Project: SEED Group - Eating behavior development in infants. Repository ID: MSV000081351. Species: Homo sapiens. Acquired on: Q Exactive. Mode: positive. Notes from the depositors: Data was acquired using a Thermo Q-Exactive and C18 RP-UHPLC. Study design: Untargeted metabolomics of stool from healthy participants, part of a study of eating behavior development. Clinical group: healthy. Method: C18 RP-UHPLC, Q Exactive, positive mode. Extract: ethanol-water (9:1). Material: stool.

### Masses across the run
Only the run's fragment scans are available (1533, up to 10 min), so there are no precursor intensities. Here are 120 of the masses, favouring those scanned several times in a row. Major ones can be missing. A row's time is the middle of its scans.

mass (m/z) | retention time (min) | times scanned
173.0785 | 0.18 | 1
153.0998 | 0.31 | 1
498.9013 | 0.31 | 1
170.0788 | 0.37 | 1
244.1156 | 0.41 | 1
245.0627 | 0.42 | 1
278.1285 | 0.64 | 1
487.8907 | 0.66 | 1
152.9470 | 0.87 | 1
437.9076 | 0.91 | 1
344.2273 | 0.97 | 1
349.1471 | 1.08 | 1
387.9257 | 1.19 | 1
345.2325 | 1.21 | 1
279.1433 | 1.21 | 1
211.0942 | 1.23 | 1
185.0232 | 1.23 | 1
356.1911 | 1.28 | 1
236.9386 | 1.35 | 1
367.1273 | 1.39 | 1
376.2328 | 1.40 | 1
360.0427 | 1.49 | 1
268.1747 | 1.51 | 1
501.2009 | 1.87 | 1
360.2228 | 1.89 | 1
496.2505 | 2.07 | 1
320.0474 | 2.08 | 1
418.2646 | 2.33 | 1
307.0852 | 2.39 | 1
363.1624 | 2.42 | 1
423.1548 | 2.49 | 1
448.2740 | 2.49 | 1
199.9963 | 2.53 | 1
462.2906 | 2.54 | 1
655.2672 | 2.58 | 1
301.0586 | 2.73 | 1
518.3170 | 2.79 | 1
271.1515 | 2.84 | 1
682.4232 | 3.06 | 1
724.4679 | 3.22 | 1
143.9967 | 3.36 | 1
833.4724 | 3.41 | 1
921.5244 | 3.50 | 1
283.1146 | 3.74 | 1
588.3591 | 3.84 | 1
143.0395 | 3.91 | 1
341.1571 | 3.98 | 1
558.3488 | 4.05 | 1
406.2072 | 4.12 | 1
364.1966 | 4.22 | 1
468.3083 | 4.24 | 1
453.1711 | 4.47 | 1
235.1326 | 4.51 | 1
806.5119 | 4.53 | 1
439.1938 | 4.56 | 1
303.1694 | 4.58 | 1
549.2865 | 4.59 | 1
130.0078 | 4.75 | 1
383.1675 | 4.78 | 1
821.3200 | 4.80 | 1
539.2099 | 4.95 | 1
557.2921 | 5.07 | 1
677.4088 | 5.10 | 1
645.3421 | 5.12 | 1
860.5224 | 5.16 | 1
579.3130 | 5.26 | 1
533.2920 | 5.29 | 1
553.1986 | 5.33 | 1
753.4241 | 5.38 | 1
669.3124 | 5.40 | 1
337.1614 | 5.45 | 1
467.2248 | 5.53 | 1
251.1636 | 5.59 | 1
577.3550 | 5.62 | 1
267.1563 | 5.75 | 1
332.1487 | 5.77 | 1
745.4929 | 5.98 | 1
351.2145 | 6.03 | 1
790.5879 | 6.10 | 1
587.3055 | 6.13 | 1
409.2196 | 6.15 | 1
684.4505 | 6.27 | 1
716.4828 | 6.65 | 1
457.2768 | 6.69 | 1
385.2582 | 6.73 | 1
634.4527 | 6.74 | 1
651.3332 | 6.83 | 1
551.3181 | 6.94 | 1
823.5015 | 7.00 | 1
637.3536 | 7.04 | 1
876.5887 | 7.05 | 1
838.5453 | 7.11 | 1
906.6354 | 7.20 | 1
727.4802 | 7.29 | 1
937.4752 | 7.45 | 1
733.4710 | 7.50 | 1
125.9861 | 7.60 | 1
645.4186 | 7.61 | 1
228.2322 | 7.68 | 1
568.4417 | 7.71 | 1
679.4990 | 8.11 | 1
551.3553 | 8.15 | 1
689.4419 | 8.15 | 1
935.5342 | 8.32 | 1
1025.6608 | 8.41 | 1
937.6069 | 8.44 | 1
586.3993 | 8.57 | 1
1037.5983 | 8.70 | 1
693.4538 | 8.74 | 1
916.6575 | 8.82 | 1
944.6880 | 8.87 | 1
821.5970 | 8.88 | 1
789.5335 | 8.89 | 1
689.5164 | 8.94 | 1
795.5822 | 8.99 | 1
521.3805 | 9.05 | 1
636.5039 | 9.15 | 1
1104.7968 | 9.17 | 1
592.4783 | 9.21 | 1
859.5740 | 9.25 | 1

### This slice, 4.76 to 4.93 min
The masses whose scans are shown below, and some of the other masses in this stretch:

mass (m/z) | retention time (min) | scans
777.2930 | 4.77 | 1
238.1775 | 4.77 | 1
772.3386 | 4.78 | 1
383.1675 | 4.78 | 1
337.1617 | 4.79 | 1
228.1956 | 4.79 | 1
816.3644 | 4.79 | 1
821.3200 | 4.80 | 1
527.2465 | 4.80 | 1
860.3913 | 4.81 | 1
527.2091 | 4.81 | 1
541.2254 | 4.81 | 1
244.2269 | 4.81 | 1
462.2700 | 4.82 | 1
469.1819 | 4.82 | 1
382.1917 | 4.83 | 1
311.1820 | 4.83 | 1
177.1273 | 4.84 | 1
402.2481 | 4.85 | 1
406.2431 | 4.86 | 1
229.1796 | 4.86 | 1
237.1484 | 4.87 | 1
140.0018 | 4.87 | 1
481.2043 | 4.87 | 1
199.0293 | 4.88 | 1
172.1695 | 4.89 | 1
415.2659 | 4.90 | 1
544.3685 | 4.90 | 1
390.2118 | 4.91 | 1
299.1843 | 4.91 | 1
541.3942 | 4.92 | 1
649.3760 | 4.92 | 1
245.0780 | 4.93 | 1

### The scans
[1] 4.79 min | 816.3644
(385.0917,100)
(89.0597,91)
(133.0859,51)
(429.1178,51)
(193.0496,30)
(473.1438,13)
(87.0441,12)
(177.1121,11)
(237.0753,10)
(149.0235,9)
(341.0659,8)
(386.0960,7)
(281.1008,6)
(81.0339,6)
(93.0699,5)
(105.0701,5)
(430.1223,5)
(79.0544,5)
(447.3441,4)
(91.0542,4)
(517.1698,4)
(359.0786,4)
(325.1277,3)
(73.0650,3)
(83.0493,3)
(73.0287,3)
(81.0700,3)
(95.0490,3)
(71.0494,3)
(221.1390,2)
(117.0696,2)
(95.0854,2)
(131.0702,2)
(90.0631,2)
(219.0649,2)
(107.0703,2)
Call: Ion C38H58NO18+, likely [M+NH4]+ of C38H54O18; structure open.
Peak formulas, by exact mass:
- 79.0544 = C6H7+
- 81.0339 = C5H5O+
- 87.0441 = C4H7O2+
- 89.0597 = C4H9O2+
- 93.0699 = C7H9+
- 105.0701 = C8H9+
- 149.0235 = C8H5O3+
- 177.1121 = C8H17O4+
- 193.0496 = C10H9O4+
- 237.0753 = C12H13O5+
- 341.0659 = C18H13O7+
- 385.0917 = C20H17O8+
- 429.1178 = C22H21O9+

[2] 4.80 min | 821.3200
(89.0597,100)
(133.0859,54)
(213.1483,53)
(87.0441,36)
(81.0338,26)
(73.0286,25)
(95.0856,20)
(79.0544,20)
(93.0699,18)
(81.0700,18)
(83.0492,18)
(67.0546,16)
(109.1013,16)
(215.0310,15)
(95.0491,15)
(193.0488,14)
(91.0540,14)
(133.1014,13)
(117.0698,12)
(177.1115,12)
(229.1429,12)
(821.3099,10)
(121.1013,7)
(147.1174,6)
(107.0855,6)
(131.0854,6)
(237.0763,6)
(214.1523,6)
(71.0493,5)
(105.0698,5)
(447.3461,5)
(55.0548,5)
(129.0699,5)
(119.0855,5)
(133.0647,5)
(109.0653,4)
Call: Appears at about the same time as scan 1, and together they fit one molecule, C38H54O18, as [M+NH4]+ there and [M+Na]+ here. So this ion is probably C38H54NaO18+.
Peak formulas, by exact mass:
- 55.0548 = C4H7+
- 67.0546 = C5H7+
- 71.0493 = C4H7O+
- 73.0286 = C3H5O2+
- 79.0544 = C6H7+
- 81.0338 = C5H5O+
- 81.0700 = C6H9+
- 83.0492 = C5H7O+
- 87.0441 = C4H7O2+
- 89.0597 = C4H9O2+
- 91.0540 = C7H7+
- 93.0699 = C7H9+
- 95.0491 = C6H7O+
- 95.0856 = C7H11+
- 105.0698 = C8H9+
- 107.0855 = C8H11+
- 109.0653 = C7H9O+
- 109.1013 = C8H13+
- 117.0698 = C9H9+
- 119.0855 = C9H11+
- 121.1013 = C9H13+
- 129.0699 = C10H9+
- 131.0854 = C10H11+
- 133.0647 = C9H9O+
- 147.1174 = C11H15+
- 177.1115 = C8H17O4+
- 193.0488 = C10H9O4+
- 213.1483 = C12H21O3+
- 215.0310 = C10H8NaO4+
- 229.1429 = C12H21O4+
- 237.0763 = C12H13O5+

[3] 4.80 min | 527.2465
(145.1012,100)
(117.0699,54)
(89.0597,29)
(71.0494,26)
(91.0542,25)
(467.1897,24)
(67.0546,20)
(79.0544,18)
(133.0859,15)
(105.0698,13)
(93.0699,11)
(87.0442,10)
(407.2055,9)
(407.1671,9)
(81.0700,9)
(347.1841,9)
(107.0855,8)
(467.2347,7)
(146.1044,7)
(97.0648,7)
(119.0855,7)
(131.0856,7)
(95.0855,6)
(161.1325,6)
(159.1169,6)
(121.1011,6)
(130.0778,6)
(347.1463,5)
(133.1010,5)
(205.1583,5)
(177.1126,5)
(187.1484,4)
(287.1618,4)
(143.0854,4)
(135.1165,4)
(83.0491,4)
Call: Fragments with one fitting formula: 161.1325 C12H17+, 159.1169 C12H15+, 145.1012 C11H13+, 131.0856 C10H11+, 121.1011 C9H13+, 119.0855 C9H11+, 117.0699 C9H9+, 107.0855 C8H11+, 105.0698 C8H9+, 97.0648 C6H9O+, 95.0855 C7H11+, 93.0699 C7H9+, 91.0542 C7H7+, 89.0597 C4H9O2+, 87.0442 C4H7O2+, 81.0700 C6H9+, 79.0544 C6H7+, 71.0494 C4H7O+, 67.0546 C5H7+. Candidate ion formulas, none certain: C24H40NaO11+, score 0.27.

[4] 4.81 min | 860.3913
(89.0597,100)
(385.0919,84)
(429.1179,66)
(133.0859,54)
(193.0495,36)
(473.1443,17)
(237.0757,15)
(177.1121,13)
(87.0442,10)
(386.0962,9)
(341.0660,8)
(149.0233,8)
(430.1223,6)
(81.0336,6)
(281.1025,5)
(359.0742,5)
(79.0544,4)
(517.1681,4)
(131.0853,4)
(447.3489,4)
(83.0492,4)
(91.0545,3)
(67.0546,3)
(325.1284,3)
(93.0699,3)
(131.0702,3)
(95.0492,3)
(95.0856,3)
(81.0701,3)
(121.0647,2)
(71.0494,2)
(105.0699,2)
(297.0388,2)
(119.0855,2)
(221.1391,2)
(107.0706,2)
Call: Ion C40H62NO19+, likely [M+NH4]+ of C40H58O19; structure open.
Peak formulas, by exact mass:
- 79.0544 = C6H7+
- 81.0336 = C5H5O+
- 87.0442 = C4H7O2+
- 89.0597 = C4H9O2+
- 149.0233 = C8H5O3+
- 177.1121 = C8H17O4+
- 193.0495 = C10H9O4+
- 237.0757 = C12H13O5+
- 281.1025 = C14H17O6+
- 341.0660 = C18H13O7+
- 385.0919 = C20H17O8+
- 429.1179 = C22H21O9+
- 473.1443 = C24H25O10+

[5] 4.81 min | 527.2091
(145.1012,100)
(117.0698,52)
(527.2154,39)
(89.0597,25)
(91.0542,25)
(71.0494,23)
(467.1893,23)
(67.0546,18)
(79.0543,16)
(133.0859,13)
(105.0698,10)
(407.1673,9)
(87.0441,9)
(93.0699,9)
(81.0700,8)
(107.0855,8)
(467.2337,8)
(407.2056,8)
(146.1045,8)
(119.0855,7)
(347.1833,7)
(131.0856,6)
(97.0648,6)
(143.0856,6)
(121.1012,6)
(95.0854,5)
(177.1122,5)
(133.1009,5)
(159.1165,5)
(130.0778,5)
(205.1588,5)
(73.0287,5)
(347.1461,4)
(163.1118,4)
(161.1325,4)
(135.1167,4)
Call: Mass differences fit C2H4O2 to 467.1893. Fragments with one fitting formula: 159.1165 C12H15+, 145.1012 C11H13+, 143.0856 C11H11+, 131.0856 C10H11+, 121.1012 C9H13+, 119.0855 C9H11+, 117.0698 C9H9+, 107.0855 C8H11+, 105.0698 C8H9+, 97.0648 C6H9O+, 95.0854 C7H11+, 93.0699 C7H9+, 91.0542 C7H7+, 89.0597 C4H9O2+, 87.0441 C4H7O2+, 81.0700 C6H9+, 79.0543 C6H7+, 71.0494 C4H7O+, 67.0546 C5H7+. Candidate ion formulas, none certain: C29H35O7S+, score 0.35; C23H36NaO12+, score 0.25.

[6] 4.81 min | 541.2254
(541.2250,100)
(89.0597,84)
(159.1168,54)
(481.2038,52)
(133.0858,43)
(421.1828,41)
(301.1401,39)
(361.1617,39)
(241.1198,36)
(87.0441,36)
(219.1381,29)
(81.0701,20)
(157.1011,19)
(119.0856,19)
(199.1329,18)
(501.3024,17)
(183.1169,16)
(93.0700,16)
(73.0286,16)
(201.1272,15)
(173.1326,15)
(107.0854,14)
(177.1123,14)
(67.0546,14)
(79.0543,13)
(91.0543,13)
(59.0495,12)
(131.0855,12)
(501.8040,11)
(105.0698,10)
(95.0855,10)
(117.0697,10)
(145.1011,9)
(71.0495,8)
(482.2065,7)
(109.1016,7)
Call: Tentative composition C24H38NaO12+.
Peak formulas, by exact mass:
- 59.0495 = C3H7O+
- 67.0546 = C5H7+
- 71.0495 = C4H7O+
- 73.0286 = C3H5O2+
- 79.0543 = C6H7+
- 81.0701 = C6H9+
- 87.0441 = C4H7O2+
- 89.0597 = C4H9O2+
- 91.0543 = C7H7+
- 93.0700 = C7H9+
- 95.0855 = C7H11+
- 105.0698 = C8H9+
- 107.0854 = C8H11+
- 109.1016 = C8H13+
- 117.0697 = C9H9+
- 119.0856 = C9H11+
- 131.0855 = C10H11+
- 145.1011 = C11H13+
- 157.1011 = C12H13+
- 159.1168 = C12H15+
- 173.1326 = C13H17+
- 177.1123 = C8H17O4+
- 183.1169 = C14H15+
- 199.1329 = C11H19O3+
- 201.1272 = C14H17O+
- 219.1381 = C14H19O2+
- 241.1198 = C14H18NaO2+
- 301.1401 = C16H22NaO4+
- 361.1617 = C18H26NaO6+
- 421.1828 = C20H30NaO8+
- 481.2038 = C22H34NaO10+ (loss of C2H4O2)
- 541.2250 = precursor

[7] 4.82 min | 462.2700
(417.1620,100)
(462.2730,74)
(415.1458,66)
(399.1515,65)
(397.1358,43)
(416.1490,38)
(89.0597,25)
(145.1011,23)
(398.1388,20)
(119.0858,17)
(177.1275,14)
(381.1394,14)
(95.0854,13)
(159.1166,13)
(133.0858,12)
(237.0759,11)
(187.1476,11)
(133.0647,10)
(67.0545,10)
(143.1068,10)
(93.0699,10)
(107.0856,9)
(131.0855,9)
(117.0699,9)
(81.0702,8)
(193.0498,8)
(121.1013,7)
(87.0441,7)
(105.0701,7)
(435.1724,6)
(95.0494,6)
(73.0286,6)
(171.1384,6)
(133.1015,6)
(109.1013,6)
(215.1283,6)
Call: Tentative composition C22H40NO9+. The call may need more than this one scan.

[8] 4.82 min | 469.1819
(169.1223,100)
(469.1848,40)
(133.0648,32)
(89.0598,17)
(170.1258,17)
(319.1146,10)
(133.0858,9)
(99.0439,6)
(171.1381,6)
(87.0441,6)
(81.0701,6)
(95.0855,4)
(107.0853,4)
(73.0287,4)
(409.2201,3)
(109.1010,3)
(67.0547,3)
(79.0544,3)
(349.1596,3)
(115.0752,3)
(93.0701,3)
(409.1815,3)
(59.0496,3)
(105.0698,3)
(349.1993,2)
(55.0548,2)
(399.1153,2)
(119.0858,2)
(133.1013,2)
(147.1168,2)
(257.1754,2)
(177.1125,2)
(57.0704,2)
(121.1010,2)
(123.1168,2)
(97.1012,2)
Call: Ion C24H30NaO8+, likely [M+Na]+ of C24H30O8; structure open. This scan alone may not settle the call.
Peak formulas, by exact mass:
- 81.0701 = C6H9+
- 87.0441 = C4H7O2+
- 89.0598 = C4H9O2+
- 95.0855 = C7H11+
- 99.0439 = C5H7O2+
- 107.0853 = C8H11+
- 133.0648 = C9H9O+
- 169.1223 = C10H17O2+
- 171.1381 = C10H19O2+
- 319.1146 = C15H20NaO6+
- 469.1848 = precursor

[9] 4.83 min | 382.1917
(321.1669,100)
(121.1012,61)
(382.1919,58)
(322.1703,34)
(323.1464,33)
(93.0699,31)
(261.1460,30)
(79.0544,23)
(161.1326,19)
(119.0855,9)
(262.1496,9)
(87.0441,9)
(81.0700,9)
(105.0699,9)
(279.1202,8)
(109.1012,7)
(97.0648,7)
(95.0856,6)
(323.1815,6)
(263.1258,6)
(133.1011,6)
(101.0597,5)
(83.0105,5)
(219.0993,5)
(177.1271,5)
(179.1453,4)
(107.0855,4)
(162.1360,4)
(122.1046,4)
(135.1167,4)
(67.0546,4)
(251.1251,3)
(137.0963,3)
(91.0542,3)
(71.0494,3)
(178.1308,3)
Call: Ion C18H30NaO7+, likely [M+Na]+ of C18H30O7; structure open. The selected precursor is its M+1 isotope peak.

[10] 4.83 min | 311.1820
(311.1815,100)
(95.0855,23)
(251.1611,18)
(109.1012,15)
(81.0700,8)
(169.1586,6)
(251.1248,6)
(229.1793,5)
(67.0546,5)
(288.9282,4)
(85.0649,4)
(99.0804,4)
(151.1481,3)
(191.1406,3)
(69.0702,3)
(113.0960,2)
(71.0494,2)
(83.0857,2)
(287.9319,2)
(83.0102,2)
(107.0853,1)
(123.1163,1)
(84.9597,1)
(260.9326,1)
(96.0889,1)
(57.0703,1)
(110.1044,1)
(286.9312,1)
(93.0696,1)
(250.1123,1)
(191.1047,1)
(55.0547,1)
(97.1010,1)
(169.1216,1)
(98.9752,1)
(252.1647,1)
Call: Ion C15H28NaO5+, likely [M+Na]+ of C15H28O5; structure open. This scan alone may not settle the call.
Peak formulas, by exact mass:
- 57.0703 = C4H9+
- 67.0546 = C5H7+
- 69.0702 = C5H9+
- 71.0494 = C4H7O+
- 81.0700 = C6H9+
- 83.0102 = C2H4NaO2+
- 83.0857 = C6H11+
- 85.0649 = C5H9O+
- 93.0696 = C7H9+
- 95.0855 = C7H11+
- 99.0804 = C6H11O+
- 107.0853 = C8H11+
- 109.1012 = C8H13+
- 113.0960 = C7H13O+
- 123.1163 = C9H15+
- 151.1481 = C11H19+
- 169.1586 = C11H21O+
- 191.1406 = C11H20NaO+
- 229.1793 = C13H25O3+ (loss of C2H3NaO2)
- 251.1248 = C12H20NaO4+ (loss of C3H8O)
- 251.1611 = C13H24NaO3+ (loss of C2H4O2)
- 311.1815 = precursor

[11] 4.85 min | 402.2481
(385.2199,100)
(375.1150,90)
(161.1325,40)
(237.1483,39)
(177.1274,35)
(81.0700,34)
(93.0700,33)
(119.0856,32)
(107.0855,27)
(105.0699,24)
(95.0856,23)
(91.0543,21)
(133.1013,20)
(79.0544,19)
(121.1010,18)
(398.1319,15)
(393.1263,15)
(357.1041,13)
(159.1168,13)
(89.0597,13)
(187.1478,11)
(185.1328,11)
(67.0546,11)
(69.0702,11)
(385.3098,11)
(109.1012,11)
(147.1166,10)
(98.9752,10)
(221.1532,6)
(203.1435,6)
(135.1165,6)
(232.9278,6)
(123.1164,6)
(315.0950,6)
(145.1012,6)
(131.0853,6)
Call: Tentative composition C20H36NO7+. This scan alone may not settle the call.
Peak formulas, by exact mass:
- 67.0546 = C5H7+
- 69.0702 = C5H9+
- 79.0544 = C6H7+
- 81.0700 = C6H9+
- 89.0597 = C4H9O2+
- 91.0543 = C7H7+
- 93.0700 = C7H9+
- 95.0856 = C7H11+
- 105.0699 = C8H9+
- 107.0855 = C8H11+
- 109.1012 = C8H13+
- 119.0856 = C9H11+
- 121.1010 = C9H13+
- 123.1164 = C9H15+
- 131.0853 = C10H11+
- 135.1165 = C10H15+
- 145.1012 = C11H13+
- 147.1166 = C11H15+
- 159.1168 = C12H15+
- 161.1325 = C12H17+
- 177.1274 = C12H17O+
- 185.1328 = C14H17+
- 187.1478 = C14H19+
- 203.1435 = C14H19O+
- 221.1532 = C14H21O2+
- 237.1483 = C14H21O3+

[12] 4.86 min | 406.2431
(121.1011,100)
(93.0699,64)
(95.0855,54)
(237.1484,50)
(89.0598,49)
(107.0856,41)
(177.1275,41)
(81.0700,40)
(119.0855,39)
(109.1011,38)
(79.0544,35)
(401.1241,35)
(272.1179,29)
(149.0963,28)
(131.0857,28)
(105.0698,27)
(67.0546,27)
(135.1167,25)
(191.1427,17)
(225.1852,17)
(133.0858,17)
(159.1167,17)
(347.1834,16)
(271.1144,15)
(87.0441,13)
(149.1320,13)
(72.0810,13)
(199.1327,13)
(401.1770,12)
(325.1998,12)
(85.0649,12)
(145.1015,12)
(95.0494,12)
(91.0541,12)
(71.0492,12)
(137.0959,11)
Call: Ion C19H36NO8+, likely [M+NH4]+ of C19H32O8; structure open.
Peak formulas, by exact mass:
- 67.0546 = C5H7+
- 71.0492 = C4H7O+
- 79.0544 = C6H7+
- 81.0700 = C6H9+
- 85.0649 = C5H9O+
- 87.0441 = C4H7O2+
- 89.0598 = C4H9O2+
- 91.0541 = C7H7+
- 93.0699 = C7H9+
- 95.0494 = C6H7O+
- 95.0855 = C7H11+
- 105.0698 = C8H9+
- 107.0856 = C8H11+
- 109.1011 = C8H13+
- 119.0855 = C9H11+
- 121.1011 = C9H13+
- 131.0857 = C10H11+
- 135.1167 = C10H15+
- 137.0959 = C9H13O+
- 145.1015 = C11H13+
- 149.0963 = C10H13O+
- 149.1320 = C11H17+
- 159.1167 = C12H15+
- 177.1275 = C12H17O+
- 191.1427 = C13H19O+
- 199.1327 = C11H19O3+
- 225.1852 = C14H25O2+
- 325.1998 = C18H29O5+

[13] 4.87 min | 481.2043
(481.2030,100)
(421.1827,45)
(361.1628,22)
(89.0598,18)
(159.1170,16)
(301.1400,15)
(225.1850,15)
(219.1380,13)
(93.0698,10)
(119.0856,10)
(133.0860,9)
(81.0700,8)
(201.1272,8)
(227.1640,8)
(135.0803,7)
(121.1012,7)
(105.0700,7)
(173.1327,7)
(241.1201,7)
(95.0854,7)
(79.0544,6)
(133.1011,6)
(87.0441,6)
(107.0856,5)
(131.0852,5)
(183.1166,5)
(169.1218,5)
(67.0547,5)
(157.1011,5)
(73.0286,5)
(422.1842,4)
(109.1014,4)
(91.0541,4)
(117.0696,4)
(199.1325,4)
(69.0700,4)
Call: Ion C22H34NaO10+, likely [M+Na]+ of C22H34O10; structure open.
Peak formulas, by exact mass:
- 67.0547 = C5H7+
- 69.0700 = C5H9+
- 73.0286 = C3H5O2+
- 79.0544 = C6H7+
- 81.0700 = C6H9+
- 87.0441 = C4H7O2+
- 89.0598 = C4H9O2+
- 91.0541 = C7H7+
- 93.0698 = C7H9+
- 95.0854 = C7H11+
- 105.0700 = C8H9+
- 107.0856 = C8H11+
- 109.1014 = C8H13+
- 117.0696 = C9H9+
- 119.0856 = C9H11+
- 121.1012 = C9H13+
- 131.0852 = C10H11+
- 135.0803 = C9H11O+
- 157.1011 = C12H13+
- 159.1170 = C12H15+
- 169.1218 = C10H17O2+
- 173.1327 = C13H17+
- 183.1166 = C14H15+
- 199.1325 = C11H19O3+
- 201.1272 = C14H17O+
- 219.1380 = C14H19O2+
- 225.1850 = C14H25O2+
- 227.1640 = C13H23O3+
- 241.1201 = C14H18NaO2+
- 301.1400 = C16H22NaO4+
- 361.1628 = C18H26NaO6+
- 421.1827 = C20H30NaO8+ (loss of C2H4O2)
- 481.2030 = precursor

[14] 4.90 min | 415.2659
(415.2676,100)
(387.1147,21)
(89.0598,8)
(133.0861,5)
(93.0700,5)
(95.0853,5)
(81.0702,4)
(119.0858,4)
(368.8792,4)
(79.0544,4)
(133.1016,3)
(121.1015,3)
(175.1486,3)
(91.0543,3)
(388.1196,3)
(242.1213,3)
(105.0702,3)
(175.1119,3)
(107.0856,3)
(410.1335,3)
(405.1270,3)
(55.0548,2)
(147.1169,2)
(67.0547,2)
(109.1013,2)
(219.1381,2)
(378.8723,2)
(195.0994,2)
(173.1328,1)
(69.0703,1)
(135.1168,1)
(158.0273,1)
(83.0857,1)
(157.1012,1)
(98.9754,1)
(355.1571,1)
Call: Fragments with one fitting formula: 173.1328 C13H17+, 157.1012 C12H13+, 147.1169 C11H15+, 135.1168 C10H15+, 121.1015 C9H13+, 119.0858 C9H11+, 109.1013 C8H13+, 107.0856 C8H11+, 105.0702 C8H9+, 95.0853 C7H11+, 93.0700 C7H9+, 91.0543 C7H7+, 89.0598 C4H9O2+, 83.0857 C6H11+, 81.0702 C6H9+, 79.0544 C6H7+, 69.0703 C5H9+, 67.0547 C5H7+, 55.0548 C4H7+.

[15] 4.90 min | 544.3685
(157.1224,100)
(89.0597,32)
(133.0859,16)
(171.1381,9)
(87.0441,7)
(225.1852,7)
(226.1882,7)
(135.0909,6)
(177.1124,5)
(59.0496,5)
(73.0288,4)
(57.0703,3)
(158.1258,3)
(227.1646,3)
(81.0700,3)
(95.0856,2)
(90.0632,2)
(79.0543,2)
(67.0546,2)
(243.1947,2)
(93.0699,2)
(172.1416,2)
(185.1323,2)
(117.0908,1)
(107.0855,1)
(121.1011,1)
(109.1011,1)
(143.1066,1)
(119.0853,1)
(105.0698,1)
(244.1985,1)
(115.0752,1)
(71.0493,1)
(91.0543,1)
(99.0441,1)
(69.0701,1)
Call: Tentatively CCCCCCC(=O)OCCOCCOCCOCCOCCOCCOCCOCCOCCO (C25H50O11, [M+NH4]+). Likely class: Fatty Acyls.
Ranked candidates for C25H50O11 [M+NH4]+:
- CCCCCCC(=O)OCCOCCOCCOCCOCCOCCOCCOCCOCCO: 0.63
- something else: 0.37
Peak formulas, by exact mass:
- 59.0496 = C3H7O+
- 87.0441 = C4H7O2+
- 89.0597 = C4H9O2+
- 157.1224 = C9H17O2+
- 171.1381 = C10H19O2+
- 177.1124 = C8H17O4+
- 225.1852 = C14H25O2+

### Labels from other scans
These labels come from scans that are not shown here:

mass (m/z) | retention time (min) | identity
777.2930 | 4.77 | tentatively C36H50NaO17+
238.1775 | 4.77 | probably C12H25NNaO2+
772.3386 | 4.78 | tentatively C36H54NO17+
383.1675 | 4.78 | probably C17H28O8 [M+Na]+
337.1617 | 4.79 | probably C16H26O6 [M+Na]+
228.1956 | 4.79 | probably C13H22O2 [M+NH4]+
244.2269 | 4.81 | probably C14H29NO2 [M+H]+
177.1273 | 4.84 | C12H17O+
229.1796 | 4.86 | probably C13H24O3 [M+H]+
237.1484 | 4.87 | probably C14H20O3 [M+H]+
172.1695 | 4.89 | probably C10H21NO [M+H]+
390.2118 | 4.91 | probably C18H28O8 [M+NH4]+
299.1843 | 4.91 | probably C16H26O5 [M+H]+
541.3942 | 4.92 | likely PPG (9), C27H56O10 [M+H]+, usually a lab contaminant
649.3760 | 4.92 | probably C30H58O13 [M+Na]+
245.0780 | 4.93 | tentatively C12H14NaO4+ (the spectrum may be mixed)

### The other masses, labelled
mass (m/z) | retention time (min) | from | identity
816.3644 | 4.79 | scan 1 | probably C38H54O18 [M+NH4]+
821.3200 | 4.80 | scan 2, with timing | probably [M+Na]+ of the molecule that gives 816.3644 (C38H54O18)
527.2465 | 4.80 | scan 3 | unlabelled
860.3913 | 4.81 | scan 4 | probably C40H58O19 [M+NH4]+
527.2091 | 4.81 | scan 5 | unlabelled
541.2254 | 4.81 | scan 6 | tentatively C24H38NaO12+
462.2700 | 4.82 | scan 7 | tentatively C22H40NO9+
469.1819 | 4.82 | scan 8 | probably C24H30O8 [M+Na]+
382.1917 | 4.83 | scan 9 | perhaps an isotope peak of C18H30NaO7+
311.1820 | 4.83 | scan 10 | probably C15H28O5 [M+Na]+
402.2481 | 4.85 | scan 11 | tentatively C20H36NO7+
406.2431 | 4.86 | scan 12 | probably C19H32O8 [M+NH4]+
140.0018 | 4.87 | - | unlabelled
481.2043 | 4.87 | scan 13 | probably C22H34O10 [M+Na]+
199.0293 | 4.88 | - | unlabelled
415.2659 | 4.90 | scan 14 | unlabelled
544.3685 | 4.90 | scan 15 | tentatively CCCCCCC(=O)OCCOCCOCCOCCOCCOCCOCCOCCOCCO, C25H50O11 [M+NH4]+, usually a lab contaminant

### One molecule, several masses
- At 4.79 min, 2 masses probably come from one molecule, C38H54O18: 816.3644 [M+NH4]+ and 821.3200 [M+Na]+.